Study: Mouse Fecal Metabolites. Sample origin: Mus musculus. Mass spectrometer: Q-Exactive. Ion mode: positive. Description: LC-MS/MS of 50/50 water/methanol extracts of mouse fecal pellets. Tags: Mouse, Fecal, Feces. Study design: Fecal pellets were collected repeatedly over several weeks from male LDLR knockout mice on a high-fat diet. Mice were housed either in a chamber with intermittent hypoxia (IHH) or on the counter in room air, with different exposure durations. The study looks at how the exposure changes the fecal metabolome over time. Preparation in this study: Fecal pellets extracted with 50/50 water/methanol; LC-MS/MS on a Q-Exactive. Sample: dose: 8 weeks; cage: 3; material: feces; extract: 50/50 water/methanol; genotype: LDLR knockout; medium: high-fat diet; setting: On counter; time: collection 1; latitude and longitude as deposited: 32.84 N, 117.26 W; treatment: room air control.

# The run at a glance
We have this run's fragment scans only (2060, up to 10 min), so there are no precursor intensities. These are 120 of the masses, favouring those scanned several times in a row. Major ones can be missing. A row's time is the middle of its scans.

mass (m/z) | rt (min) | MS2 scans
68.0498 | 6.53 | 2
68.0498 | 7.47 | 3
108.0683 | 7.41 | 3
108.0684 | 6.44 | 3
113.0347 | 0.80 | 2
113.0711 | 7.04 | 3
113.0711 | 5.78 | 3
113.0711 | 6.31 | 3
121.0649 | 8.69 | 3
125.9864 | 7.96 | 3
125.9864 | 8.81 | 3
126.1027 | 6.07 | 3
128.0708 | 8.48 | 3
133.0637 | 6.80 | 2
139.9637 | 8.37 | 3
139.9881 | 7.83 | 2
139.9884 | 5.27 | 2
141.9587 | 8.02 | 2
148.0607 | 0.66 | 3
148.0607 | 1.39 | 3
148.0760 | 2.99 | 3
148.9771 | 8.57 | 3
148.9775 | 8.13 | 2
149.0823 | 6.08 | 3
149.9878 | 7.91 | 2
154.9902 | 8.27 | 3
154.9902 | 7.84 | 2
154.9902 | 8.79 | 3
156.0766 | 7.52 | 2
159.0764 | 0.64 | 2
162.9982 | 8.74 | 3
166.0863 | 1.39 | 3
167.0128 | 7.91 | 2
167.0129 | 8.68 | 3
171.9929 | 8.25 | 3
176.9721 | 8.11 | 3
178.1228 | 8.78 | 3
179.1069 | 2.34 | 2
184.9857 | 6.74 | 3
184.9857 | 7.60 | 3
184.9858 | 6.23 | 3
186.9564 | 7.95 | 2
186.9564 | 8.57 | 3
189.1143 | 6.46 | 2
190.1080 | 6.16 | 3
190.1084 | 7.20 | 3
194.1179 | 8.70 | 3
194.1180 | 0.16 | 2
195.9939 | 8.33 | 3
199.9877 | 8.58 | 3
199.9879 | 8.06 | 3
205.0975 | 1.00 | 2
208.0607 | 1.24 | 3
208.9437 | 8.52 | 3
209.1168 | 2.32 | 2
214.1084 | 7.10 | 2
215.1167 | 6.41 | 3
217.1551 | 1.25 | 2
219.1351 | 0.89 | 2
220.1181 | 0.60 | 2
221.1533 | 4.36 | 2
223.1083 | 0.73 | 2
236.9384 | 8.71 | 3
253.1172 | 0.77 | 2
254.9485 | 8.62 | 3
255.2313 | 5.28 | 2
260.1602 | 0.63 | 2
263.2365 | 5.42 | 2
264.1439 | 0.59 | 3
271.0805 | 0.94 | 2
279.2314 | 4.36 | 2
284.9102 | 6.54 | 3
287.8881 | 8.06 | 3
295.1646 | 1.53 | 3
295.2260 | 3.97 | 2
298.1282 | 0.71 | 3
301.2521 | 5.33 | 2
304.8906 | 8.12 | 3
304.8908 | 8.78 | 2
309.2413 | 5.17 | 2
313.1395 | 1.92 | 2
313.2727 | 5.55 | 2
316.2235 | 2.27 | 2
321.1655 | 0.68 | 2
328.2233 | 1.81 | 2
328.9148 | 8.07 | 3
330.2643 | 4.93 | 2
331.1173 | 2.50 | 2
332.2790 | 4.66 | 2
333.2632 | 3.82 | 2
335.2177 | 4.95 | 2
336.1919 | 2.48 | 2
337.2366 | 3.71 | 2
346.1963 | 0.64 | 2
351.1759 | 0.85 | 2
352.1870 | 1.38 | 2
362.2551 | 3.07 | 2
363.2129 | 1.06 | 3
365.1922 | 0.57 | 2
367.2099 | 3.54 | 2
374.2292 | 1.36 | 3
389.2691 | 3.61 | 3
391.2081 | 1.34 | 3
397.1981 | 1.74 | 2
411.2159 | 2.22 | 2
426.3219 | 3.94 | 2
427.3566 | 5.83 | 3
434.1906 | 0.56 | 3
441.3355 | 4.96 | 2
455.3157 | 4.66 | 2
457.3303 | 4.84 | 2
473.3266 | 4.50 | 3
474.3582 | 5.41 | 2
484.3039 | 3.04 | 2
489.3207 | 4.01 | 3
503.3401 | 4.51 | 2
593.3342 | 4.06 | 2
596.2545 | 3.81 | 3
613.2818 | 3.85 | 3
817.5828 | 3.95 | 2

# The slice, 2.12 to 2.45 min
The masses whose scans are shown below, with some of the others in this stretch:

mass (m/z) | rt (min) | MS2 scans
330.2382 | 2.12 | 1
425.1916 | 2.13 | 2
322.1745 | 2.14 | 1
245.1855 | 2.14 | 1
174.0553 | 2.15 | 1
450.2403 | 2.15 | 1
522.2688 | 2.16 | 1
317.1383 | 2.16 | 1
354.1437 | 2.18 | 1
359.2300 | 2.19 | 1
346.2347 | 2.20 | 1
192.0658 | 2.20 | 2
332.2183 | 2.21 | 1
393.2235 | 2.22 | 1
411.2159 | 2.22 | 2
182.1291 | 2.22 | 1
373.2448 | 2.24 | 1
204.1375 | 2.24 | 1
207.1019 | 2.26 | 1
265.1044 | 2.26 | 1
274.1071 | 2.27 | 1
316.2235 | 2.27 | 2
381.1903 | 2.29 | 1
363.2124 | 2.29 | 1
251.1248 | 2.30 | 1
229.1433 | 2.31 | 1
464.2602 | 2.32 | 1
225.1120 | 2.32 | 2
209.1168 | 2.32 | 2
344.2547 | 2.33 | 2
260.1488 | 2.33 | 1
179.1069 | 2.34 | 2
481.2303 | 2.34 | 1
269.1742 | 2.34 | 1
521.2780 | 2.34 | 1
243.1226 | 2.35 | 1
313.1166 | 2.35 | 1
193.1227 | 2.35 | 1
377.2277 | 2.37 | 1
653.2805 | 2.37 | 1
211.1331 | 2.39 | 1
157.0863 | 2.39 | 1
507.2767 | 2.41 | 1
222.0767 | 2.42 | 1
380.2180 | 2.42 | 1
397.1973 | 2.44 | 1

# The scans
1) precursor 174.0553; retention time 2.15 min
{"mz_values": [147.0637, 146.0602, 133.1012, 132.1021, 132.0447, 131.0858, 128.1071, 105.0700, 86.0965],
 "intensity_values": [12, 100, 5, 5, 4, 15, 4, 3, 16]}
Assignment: The ion is C10H8NO2+. (p = 0.99).
Fragment ions: 132.0447 C8H6NO+; 146.0602 C9H8NO+
Chance of each structure: 0.09 N-Phenylmaleimide, O=C1C=CC(=O)N1c1ccccc1 as [M+H]+; 0.06 (2-oxo-2,3-dihydro-1H-indol-3-yl)acetic acid, O=C(O)CC1C(O)=Nc2ccccc21 as [M+H-H2O]+; 0.85 not listed

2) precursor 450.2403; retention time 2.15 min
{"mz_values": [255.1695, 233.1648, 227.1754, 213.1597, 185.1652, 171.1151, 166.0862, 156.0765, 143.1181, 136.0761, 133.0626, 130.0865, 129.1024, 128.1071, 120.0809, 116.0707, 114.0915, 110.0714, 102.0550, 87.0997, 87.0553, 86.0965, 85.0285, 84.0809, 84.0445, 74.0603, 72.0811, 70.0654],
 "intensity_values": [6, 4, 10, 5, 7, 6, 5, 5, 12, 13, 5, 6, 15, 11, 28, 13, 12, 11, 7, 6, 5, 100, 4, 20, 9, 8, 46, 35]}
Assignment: Fragments with one fitting formula: 120.0809 C8H10N+, 116.0707 C5H10NO2+, 102.0550 C4H8NO2+, 87.0553 C3H7N2O+, 86.0965 C5H12N+, 84.0809 C5H10N+, 84.0445 C4H6NO+, 74.0603 C3H8NO+, 72.0811 C4H10N+, 70.0654 C4H8N+.

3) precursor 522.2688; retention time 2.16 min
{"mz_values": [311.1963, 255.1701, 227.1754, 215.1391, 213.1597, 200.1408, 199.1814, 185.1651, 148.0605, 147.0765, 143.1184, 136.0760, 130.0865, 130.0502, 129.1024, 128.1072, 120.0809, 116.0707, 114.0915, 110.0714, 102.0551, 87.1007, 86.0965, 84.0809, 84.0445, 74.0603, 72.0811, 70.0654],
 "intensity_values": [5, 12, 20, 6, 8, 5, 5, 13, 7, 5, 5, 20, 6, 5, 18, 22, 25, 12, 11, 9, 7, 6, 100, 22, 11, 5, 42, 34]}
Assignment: Best ion formula, uncertain: C27H40NO9+. This spectrum alone may not be enough to confirm it. (p = 0.59)

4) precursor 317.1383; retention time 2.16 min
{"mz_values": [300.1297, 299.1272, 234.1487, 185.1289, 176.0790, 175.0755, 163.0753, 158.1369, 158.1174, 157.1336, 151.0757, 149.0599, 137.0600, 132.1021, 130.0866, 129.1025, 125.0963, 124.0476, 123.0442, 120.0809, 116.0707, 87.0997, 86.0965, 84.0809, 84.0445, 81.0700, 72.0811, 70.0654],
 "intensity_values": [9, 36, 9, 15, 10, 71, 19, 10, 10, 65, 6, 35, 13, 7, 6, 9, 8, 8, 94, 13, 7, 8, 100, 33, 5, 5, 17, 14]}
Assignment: Precursor loses H2O to 299.1272. Fragments with one fitting formula: 120.0809 C8H10N+, 116.0707 C5H10NO2+, 86.0965 C5H12N+, 84.0809 C5H10N+, 84.0445 C4H6NO+, 81.0700 C6H9+, 72.0811 C4H10N+, 70.0654 C4H8N+. Tentative formulas, best first: C12H22N4O4P+, score 0.18.

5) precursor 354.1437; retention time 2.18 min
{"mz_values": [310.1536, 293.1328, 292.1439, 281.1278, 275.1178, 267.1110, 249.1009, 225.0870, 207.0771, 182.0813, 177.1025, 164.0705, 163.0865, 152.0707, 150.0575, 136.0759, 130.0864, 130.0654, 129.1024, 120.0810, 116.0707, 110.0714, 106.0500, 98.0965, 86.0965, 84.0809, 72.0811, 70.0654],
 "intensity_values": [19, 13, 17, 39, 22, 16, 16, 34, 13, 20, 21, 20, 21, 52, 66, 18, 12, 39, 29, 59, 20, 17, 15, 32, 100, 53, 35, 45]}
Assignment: C19H20N3O4+; most likely C19H19N3O4 as [M+H]+. No structure assigned. A better scan would help confirm this. (p = 0.78).
Fragment ions: 70.0654 C4H8N+; 72.0811 C4H10N+; 84.0809 C5H10N+; 86.0965 C5H12N+; 98.0965 C6H12N+; 106.0500 C3H8NO3+; 110.0714 C5H8N3+; 116.0707 C5H10NO2+; 120.0810 C8H10N+; 129.1024 C6H13N2O+; 130.0654 C9H8N+; 130.0864 C6H12NO2+; 136.0759 C8H10NO+; 152.0707 C8H10NO2+; 163.0865 C9H11N2O+; 164.0705 C9H10NO2+; 177.1025 C10H13N2O+; 182.0813 C9H12NO3+; 207.0771 C10H11N2O3+; 225.0870 C10H13N2O4+; 249.1009 C16H13N2O+; 267.1110 C16H15N2O2+; 275.1178 C18H15N2O+; 281.1278 C17H17N2O2+; 292.1439 C18H18N3O+; 310.1536 C18H20N3O2+
Chance of each structure for C19H19N3O4 [M+H]+: 0.33 Cc1ncc(CO)c(C2NC(C(=O)O)Cc3c2[nH]c2ccccc32)c1O; 0.07 Cc1ncc(CO)c(C=NC(Cc2c[nH]c3ccccc23)C(=O)O)c1O; 0.60 not listed

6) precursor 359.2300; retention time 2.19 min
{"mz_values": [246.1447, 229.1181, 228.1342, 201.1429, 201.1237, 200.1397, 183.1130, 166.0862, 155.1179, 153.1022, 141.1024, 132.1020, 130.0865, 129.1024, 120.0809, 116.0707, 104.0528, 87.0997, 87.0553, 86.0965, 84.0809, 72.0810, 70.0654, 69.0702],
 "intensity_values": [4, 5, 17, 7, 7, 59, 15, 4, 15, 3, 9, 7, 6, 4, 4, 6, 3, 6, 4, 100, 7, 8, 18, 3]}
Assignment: Tentatively Leu-Asn-Ile, CCC(C)C(NC(=O)C(CC(N)=O)NC(=O)C(N)CC(C)C)C(=O)O or a related isomer (C16H30N4O5, [M+H]+). (p = 0.51).
Fragment ions: 70.0654 C4H8N+; 72.0810 C4H10N+; 84.0809 C5H10N+; 86.0965 C5H12N+; 87.0553 C3H7N2O+; 116.0707 C5H10NO2+; 129.1024 C6H13N2O+; 130.0865 C6H12NO2+; 132.1020 C6H14NO2+; 141.1024 C7H13N2O+; 155.1179 C8H15N2O+; 183.1130 C9H15N2O2+; 200.1397 C9H18N3O2+; 201.1237 C9H17N2O3+; 228.1342 C10H18N3O3+; 229.1181 C10H17N2O4+; 246.1447 C10H20N3O4+
Chance of each structure for C16H30N4O5 [M+H]+: 0.17 Leu-Asn-Ile, CCC(C)C(NC(=O)C(CC(N)=O)NC(=O)C(N)CC(C)C)C(=O)O; 0.12 Ile-Asn-Ile, CCC(C)C(N)C(=O)NC(CC(N)=O)C(=O)NC(C(=O)O)C(C)CC; 0.07 Ile-Asn-Leu, CCC(C)C(N)C(=O)NC(CC(N)=O)C(=O)NC(CC(C)C)C(=O)O; 0.06 Leu-Asn-Leu, CC(C)CC(N)C(=O)NC(CC(N)=O)C(=O)NC(CC(C)C)C(=O)O; 0.58 not listed

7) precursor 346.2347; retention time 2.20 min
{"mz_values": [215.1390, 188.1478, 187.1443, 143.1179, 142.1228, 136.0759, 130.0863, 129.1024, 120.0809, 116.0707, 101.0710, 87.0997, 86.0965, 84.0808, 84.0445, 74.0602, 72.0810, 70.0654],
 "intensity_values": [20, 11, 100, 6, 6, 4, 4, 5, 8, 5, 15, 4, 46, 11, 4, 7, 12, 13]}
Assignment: C16H32N3O5+; most likely C16H31N3O5 as [M+H]+. No structure assigned. (p = 0.95). Likely class: Polypeptides.
Fragment ions: 70.0654 C4H8N+; 72.0810 C4H10N+; 74.0602 C3H8NO+; 84.0445 C4H6NO+; 84.0808 C5H10N+; 86.0965 C5H12N+; 101.0710 C4H9N2O+; 116.0707 C5H10NO2+; 120.0809 C8H10N+; 129.1024 C6H13N2O+; 130.0863 C6H12NO2+; 142.1228 C8H16NO+; 143.1179 C7H15N2O+; 187.1443 C9H19N2O2+; 215.1390 C10H19N2O3+
Chance of each structure for C16H31N3O5 [M+H]+: 0.13 Thr-Ile-Ile, CCC(C)C(NC(=O)C(NC(=O)C(N)C(C)O)C(C)CC)C(=O)O; 0.07 Thr-Ile-Leu, CCC(C)C(NC(=O)C(N)C(C)O)C(=O)NC(CC(C)C)C(=O)O; 0.05 Thr-Leu-Ile, CCC(C)C(NC(=O)C(CC(C)C)NC(=O)C(N)C(C)O)C(=O)O; 0.75 not listed

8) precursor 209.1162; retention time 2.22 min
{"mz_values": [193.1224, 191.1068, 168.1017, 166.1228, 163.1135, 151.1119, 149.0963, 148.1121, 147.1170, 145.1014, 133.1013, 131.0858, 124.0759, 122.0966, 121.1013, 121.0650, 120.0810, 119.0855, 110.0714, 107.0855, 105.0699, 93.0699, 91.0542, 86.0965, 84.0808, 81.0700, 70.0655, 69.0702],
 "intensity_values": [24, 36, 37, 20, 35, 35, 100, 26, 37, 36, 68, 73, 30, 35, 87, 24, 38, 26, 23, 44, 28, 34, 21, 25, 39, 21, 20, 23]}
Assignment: Precursor loses H2O to 191.1068, C2H4O2 to 149.0963, CH2O2 + H2O to 145.1014. Fragments with one fitting formula: 148.1121 C10H14N+, 147.1170 C11H15+, 145.1014 C11H13+, 133.1013 C10H13+, 131.0858 C10H11+, 119.0855 C9H11+, 107.0855 C8H11+, 105.0699 C8H9+, 93.0699 C7H9+, 91.0542 C7H7+, 86.0965 C5H12N+, 84.0808 C5H10N+, 81.0700 C6H9+, 70.0655 C4H8N+, 69.0702 C5H9+.

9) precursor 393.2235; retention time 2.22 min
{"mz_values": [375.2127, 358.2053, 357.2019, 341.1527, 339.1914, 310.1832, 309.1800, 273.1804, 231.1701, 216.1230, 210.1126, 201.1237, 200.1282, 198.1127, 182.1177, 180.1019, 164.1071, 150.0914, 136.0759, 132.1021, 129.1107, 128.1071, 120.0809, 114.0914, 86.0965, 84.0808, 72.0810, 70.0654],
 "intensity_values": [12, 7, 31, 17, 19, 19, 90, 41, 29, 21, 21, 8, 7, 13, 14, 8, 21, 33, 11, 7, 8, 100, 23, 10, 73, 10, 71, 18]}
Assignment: C17H33N2O8+; most likely C17H32N2O8 as [M+H]+. No structure assigned. (p = 0.76). Likely class: Carboxylic acids and derivatives.
Fragment ions: 70.0654 C4H8N+; 72.0810 C4H10N+; 84.0808 C5H10N+; 86.0965 C5H12N+; 114.0914 C6H12NO+; 120.0809 C8H10N+; 128.1071 C7H14NO+; 132.1021 C6H14NO2+; 136.0759 C8H10NO+; 150.0914 C9H12NO+; 164.1071 C10H14NO+; 180.1019 C10H14NO2+; 182.1177 C10H16NO2+; 198.1127 C10H16NO3+; 200.1282 C10H18NO3+; 201.1237 C9H17N2O3+; 210.1126 C11H16NO3+; 216.1230 C10H18NO4+; 231.1701 C11H23N2O3+; 273.1804 C13H25N2O4+; 309.1800 C16H25N2O4+; 339.1914 C17H27N2O5+; 357.2019 C17H29N2O6+; 375.2127 C17H31N2O7+

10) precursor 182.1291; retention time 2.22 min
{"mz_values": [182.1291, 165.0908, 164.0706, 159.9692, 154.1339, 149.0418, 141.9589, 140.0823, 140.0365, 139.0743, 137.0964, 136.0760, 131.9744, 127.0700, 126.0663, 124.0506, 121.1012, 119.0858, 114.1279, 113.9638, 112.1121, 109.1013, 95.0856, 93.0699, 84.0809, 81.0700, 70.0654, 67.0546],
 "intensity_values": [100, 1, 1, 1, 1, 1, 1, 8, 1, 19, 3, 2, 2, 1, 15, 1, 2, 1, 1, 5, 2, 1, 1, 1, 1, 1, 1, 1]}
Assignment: C9H16N3O+; most likely C9H15N3O as [M+H]+. No structure assigned. (p = 0.78).
Fragment ions: 70.0654 C4H8N+; 81.0700 C6H9+; 84.0809 C5H10N+; 95.0856 C7H11+; 109.1013 C8H13+; 112.1121 C7H14N+; 114.1279 C7H16N+; 124.0506 C5H6N3O+; 126.0663 C5H8N3O+; 136.0760 C8H10NO+; 139.0743 C6H9N3O+•; 140.0823 C6H10N3O+; 154.1339 C8H16N3+; 182.1291 C9H16N3O+ (precursor)

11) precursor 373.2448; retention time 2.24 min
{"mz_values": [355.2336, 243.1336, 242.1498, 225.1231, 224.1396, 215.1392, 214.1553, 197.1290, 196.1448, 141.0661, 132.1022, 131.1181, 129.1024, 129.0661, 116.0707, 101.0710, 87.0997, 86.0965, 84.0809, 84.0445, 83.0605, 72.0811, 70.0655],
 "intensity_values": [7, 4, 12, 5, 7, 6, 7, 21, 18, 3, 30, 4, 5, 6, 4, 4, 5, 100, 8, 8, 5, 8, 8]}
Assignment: Tentatively Gln-Leu-Ile, CCC(C)C(NC(=O)C(CC(C)C)NC(=O)C(N)CCC(N)=O)C(=O)O or a related isomer (C17H32N4O5, [M+H]+). (p = 0.51). Likely class: Carboxylic acids and derivatives.
Fragment ions: 70.0655 C4H8N+; 72.0811 C4H10N+; 83.0605 C4H7N2+; 84.0445 C4H6NO+; 84.0809 C5H10N+; 86.0965 C5H12N+; 101.0710 C4H9N2O+; 116.0707 C5H10NO2+; 129.0661 C5H9N2O2+; 129.1024 C6H13N2O+; 131.1181 C6H15N2O+; 132.1022 C6H14NO2+; 196.1448 C10H18N3O+; 197.1290 C10H17N2O2+; 214.1553 C10H20N3O2+; 215.1392 C10H19N2O3+; 224.1396 C11H18N3O2+; 225.1231 C11H17N2O3+; 242.1498 C11H20N3O3+; 355.2336 C17H31N4O4+

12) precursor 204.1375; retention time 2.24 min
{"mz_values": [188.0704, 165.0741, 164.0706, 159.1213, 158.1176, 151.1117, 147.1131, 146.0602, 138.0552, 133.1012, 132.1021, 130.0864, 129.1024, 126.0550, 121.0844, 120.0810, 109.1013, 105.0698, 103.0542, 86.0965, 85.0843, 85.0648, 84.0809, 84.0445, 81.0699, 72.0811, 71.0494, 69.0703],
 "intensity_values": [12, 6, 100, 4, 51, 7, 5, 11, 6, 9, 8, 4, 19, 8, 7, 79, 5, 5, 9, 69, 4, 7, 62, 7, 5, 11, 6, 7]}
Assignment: Best ion formula, uncertain: C13H18NO+. This spectrum alone may not be enough to confirm it. (p = 0.79).
Fragment ions: 69.0703 C5H9+; 71.0494 C4H7O+; 72.0811 C4H10N+; 81.0699 C6H9+; 84.0445 C4H6NO+; 84.0809 C5H10N+; 85.0648 C5H9O+; 86.0965 C5H12N+; 103.0542 C8H7+; 105.0698 C8H9+; 109.1013 C8H13+; 120.0810 C8H10N+; 133.1012 C10H13+; 146.0602 C9H8NO+; 151.1117 C10H15O+

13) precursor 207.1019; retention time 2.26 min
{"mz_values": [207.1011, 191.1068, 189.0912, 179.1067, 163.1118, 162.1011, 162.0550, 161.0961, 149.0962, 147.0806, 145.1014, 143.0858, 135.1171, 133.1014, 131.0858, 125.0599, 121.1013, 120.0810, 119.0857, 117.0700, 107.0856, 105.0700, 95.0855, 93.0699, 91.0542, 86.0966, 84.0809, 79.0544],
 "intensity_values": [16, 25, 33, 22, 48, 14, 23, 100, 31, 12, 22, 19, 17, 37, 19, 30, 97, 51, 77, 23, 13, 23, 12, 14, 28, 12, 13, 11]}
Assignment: Precursor loses H2O to 189.0912, CO2 to 163.1118, CH2O2 to 161.0961, C2H2O3 to 133.1014. Fragments with one fitting formula: 145.1014 C11H13+, 143.0858 C11H11+, 135.1171 C10H15+, 133.1014 C10H13+, 131.0858 C10H11+, 119.0857 C9H11+, 117.0700 C9H9+, 107.0856 C8H11+, 105.0700 C8H9+, 95.0855 C7H11+, 93.0699 C7H9+, 91.0542 C7H7+, 86.0966 C5H12N+, 84.0809 C5H10N+, 79.0544 C6H7+.

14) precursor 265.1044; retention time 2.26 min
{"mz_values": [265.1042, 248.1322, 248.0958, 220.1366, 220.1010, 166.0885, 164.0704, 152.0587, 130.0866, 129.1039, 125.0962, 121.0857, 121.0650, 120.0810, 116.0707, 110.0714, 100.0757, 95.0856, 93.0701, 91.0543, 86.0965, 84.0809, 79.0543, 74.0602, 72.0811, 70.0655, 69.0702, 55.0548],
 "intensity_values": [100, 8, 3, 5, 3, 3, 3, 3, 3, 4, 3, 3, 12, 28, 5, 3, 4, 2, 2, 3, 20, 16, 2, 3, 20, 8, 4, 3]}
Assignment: Fragments with one fitting formula: 120.0810 C8H10N+, 116.0707 C5H10NO2+, 95.0856 C7H11+, 93.0701 C7H9+, 91.0543 C7H7+, 86.0965 C5H12N+, 84.0809 C5H10N+, 79.0543 C6H7+, 74.0602 C3H8NO+, 72.0811 C4H10N+, 70.0655 C4H8N+, 69.0702 C5H9+, 55.0548 C4H7+.

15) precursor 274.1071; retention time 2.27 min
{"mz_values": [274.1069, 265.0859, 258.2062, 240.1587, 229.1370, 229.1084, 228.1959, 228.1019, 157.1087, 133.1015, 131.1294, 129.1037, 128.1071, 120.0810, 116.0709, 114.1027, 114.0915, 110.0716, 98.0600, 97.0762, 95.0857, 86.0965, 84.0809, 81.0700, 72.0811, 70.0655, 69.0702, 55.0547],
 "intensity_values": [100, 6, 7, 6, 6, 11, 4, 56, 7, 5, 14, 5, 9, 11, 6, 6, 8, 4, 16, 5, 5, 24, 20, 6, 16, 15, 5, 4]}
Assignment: C15H16NO4+; most likely C15H15NO4 as [M+H]+. No structure assigned. (p = 0.73).
Fragment ions: 55.0547 C4H7+; 69.0702 C5H9+; 70.0655 C4H8N+; 72.0811 C4H10N+; 81.0700 C6H9+; 84.0809 C5H10N+; 95.0857 C7H11+; 98.0600 C5H8NO+; 116.0709 C5H10NO2+; 120.0810 C8H10N+; 133.1015 C10H13+; 228.1019 C14H14NO2+; 229.1084 C14H15NO2+•; 274.1069 C15H16NO4+ (precursor)

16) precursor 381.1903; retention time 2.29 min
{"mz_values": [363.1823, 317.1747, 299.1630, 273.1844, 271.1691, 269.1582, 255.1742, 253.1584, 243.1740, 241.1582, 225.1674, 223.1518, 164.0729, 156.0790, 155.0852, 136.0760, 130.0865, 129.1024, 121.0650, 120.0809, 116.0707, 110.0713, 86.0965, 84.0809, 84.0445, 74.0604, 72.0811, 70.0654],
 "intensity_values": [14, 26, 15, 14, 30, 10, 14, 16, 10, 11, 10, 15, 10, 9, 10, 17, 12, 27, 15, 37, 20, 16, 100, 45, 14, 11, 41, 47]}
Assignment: Precursor loses H2O to 363.1823, CH2O2 + H2O to 317.1747. Fragments with one fitting formula: 155.0852 C12H11+, 120.0809 C8H10N+, 116.0707 C5H10NO2+, 86.0965 C5H12N+, 84.0809 C5H10N+, 84.0445 C4H6NO+, 74.0604 C3H8NO+, 72.0811 C4H10N+, 70.0654 C4H8N+.

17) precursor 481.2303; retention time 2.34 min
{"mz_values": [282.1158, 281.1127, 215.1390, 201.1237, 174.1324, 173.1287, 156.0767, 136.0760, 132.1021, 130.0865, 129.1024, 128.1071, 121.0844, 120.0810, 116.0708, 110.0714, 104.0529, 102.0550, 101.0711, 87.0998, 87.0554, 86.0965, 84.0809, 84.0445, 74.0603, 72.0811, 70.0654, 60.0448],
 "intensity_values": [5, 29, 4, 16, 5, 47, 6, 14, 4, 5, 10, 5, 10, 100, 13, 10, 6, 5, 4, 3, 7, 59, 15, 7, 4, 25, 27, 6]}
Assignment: C22H33N4O8+; most likely C22H32N4O8 as [M+H]+. No structure assigned. (p = 0.83).
Fragment ions: 60.0448 C2H6NO+; 70.0654 C4H8N+; 72.0811 C4H10N+; 74.0603 C3H8NO+; 84.0445 C4H6NO+; 84.0809 C5H10N+; 86.0965 C5H12N+; 87.0554 C3H7N2O+; 101.0711 C4H9N2O+; 102.0550 C4H8NO2+; 110.0714 C5H8N3+; 116.0708 C5H10NO2+; 120.0810 C8H10N+; 128.1071 C7H14NO+; 129.1024 C6H13N2O+; 130.0865 C6H12NO2+; 136.0760 C8H10NO+; 156.0767 C6H10N3O2+; 173.1287 C8H17N2O2+; 201.1237 C9H17N2O3+; 281.1127 C13H17N2O5+

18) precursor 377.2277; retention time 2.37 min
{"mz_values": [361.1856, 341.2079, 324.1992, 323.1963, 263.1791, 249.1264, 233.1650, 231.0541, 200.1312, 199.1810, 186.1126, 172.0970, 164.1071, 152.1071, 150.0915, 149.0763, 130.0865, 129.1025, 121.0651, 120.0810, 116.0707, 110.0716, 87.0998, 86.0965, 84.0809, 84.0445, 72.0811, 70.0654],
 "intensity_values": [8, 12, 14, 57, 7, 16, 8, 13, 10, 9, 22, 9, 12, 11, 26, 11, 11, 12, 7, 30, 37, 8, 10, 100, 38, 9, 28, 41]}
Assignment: Precursor loses 2 H2O to 341.2079, 3 H2O to 323.1963. Tentative formulas, best first: C17H33N2O7+, score 0.52. If right, neutral C17H32N2O7, [M+H]+. If C17H33N2O7+: fragment formulas: 341.2079 C17H29N2O5+, 323.1963 C17H27N2O4+, 233.1650 C14H21N2O+, 199.1810 C11H23N2O+, 186.1126 C9H16NO3+, 172.0970 C8H14NO3+, 164.1071 C10H14NO+, 152.1071 C9H14NO+, 150.0915 C9H12NO+, 130.0865 C6H12NO2+, 129.1025 C6H13N2O+, 121.0651 C8H9O+, 120.0810 C8H10N+, 116.0707 C5H10NO2+, 86.0965 C5H12N+, 84.0809 C5H10N+, 84.0445 C4H6NO+, 72.0811 C4H10N+, 70.0654 C4H8N+.

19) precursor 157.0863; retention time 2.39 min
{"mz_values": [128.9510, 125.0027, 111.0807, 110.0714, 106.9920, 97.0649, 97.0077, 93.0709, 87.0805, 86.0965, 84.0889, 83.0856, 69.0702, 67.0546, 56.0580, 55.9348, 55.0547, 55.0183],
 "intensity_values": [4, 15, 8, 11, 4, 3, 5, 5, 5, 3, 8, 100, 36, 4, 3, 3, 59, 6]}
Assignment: The ion is C8H13O3+. (p = 1.00).
Fragment ions: 55.0183 C3H3O+; 55.0547 C4H7+; 69.0702 C5H9+; 83.0856 C6H11+; 87.0805 C5H11O+; 93.0709 C7H9+; 111.0807 C7H11O+

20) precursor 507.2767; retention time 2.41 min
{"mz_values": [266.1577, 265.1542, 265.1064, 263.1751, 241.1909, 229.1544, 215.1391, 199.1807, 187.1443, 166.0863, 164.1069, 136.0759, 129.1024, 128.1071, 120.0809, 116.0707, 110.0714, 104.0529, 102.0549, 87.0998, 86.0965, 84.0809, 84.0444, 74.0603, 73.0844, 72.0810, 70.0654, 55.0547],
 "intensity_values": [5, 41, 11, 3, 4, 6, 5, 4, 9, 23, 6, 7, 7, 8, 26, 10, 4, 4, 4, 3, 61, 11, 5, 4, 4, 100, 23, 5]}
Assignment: The ion is C25H39N4O7+. (p = 0.98).
Fragment ions: 55.0547 C4H7+; 70.0654 C4H8N+; 72.0810 C4H10N+; 84.0444 C4H6NO+; 84.0809 C5H10N+; 86.0965 C5H12N+; 116.0707 C5H10NO2+; 120.0809 C8H10N+; 128.1071 C7H14NO+; 129.1024 C6H13N2O+; 136.0759 C8H10NO+; 164.1069 C10H14NO+; 166.0863 C9H12NO2+; 187.1443 C9H19N2O2+; 215.1391 C10H19N2O3+; 229.1544 C11H21N2O3+; 241.1909 C13H25N2O2+; 265.1064 C14H17O5+; 265.1542 C14H21N2O3+

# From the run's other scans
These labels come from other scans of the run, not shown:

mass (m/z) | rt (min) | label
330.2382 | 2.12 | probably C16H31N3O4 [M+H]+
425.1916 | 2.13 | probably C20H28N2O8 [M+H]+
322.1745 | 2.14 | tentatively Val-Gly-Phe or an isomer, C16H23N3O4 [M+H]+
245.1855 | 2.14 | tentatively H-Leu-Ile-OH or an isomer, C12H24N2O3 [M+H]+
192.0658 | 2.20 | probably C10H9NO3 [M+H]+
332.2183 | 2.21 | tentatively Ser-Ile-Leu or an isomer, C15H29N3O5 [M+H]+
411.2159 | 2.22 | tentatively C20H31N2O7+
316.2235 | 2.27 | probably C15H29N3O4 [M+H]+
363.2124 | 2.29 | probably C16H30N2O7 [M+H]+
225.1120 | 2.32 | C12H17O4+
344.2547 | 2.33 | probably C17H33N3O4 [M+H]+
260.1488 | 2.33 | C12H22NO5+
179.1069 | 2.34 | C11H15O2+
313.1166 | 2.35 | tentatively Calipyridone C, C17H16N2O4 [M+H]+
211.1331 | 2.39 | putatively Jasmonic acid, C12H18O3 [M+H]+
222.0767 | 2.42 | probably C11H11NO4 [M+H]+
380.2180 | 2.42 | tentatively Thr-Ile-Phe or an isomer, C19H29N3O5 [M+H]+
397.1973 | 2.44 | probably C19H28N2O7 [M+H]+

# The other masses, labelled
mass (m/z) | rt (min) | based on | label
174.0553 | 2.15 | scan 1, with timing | probably [M+H-H2O]+ of the molecule that gives 192.0658 (C10H9NO3)
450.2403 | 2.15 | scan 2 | no label
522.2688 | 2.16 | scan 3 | tentatively C27H40NO9+
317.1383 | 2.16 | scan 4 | no label
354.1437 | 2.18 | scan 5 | probably C19H19N3O4 [M+H]+
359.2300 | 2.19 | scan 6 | tentatively Leu-Asn-Ile or an isomer, C16H30N4O5 [M+H]+
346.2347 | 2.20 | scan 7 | probably C16H31N3O5 [M+H]+
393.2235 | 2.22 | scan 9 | probably C17H32N2O8 [M+H]+
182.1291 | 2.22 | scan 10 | probably C9H15N3O [M+H]+
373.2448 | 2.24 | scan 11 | tentatively Gln-Leu-Ile or an isomer, C17H32N4O5 [M+H]+
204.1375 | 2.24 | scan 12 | tentatively C13H18NO+
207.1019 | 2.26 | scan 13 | no label
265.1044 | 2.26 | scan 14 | no label
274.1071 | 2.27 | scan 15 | probably C15H15NO4 [M+H]+
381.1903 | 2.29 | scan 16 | no label
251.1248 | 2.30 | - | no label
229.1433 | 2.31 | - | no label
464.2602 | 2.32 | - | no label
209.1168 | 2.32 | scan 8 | no label
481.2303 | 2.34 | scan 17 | probably C22H32N4O8 [M+H]+
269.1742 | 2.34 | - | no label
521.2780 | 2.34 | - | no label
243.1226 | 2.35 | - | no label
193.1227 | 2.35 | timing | probably [M+H-H2O]+ of the molecule that gives 211.1331 (putatively Jasmonic acid)
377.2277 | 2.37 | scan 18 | no label
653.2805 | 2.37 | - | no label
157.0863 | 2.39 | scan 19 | C8H13O3+
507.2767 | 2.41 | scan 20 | C25H39N4O7+

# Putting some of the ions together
- At 2.20 min, 2 masses probably come from one molecule, C10H9NO3: 192.0658 [M+H]+ and 174.0553 [M+H-H2O]+.
- At 2.39 min, 2 masses probably come from one molecule, putatively Jasmonic acid (C12H18O3): 211.1331 [M+H]+ and 193.1227 [M+H-H2O]+.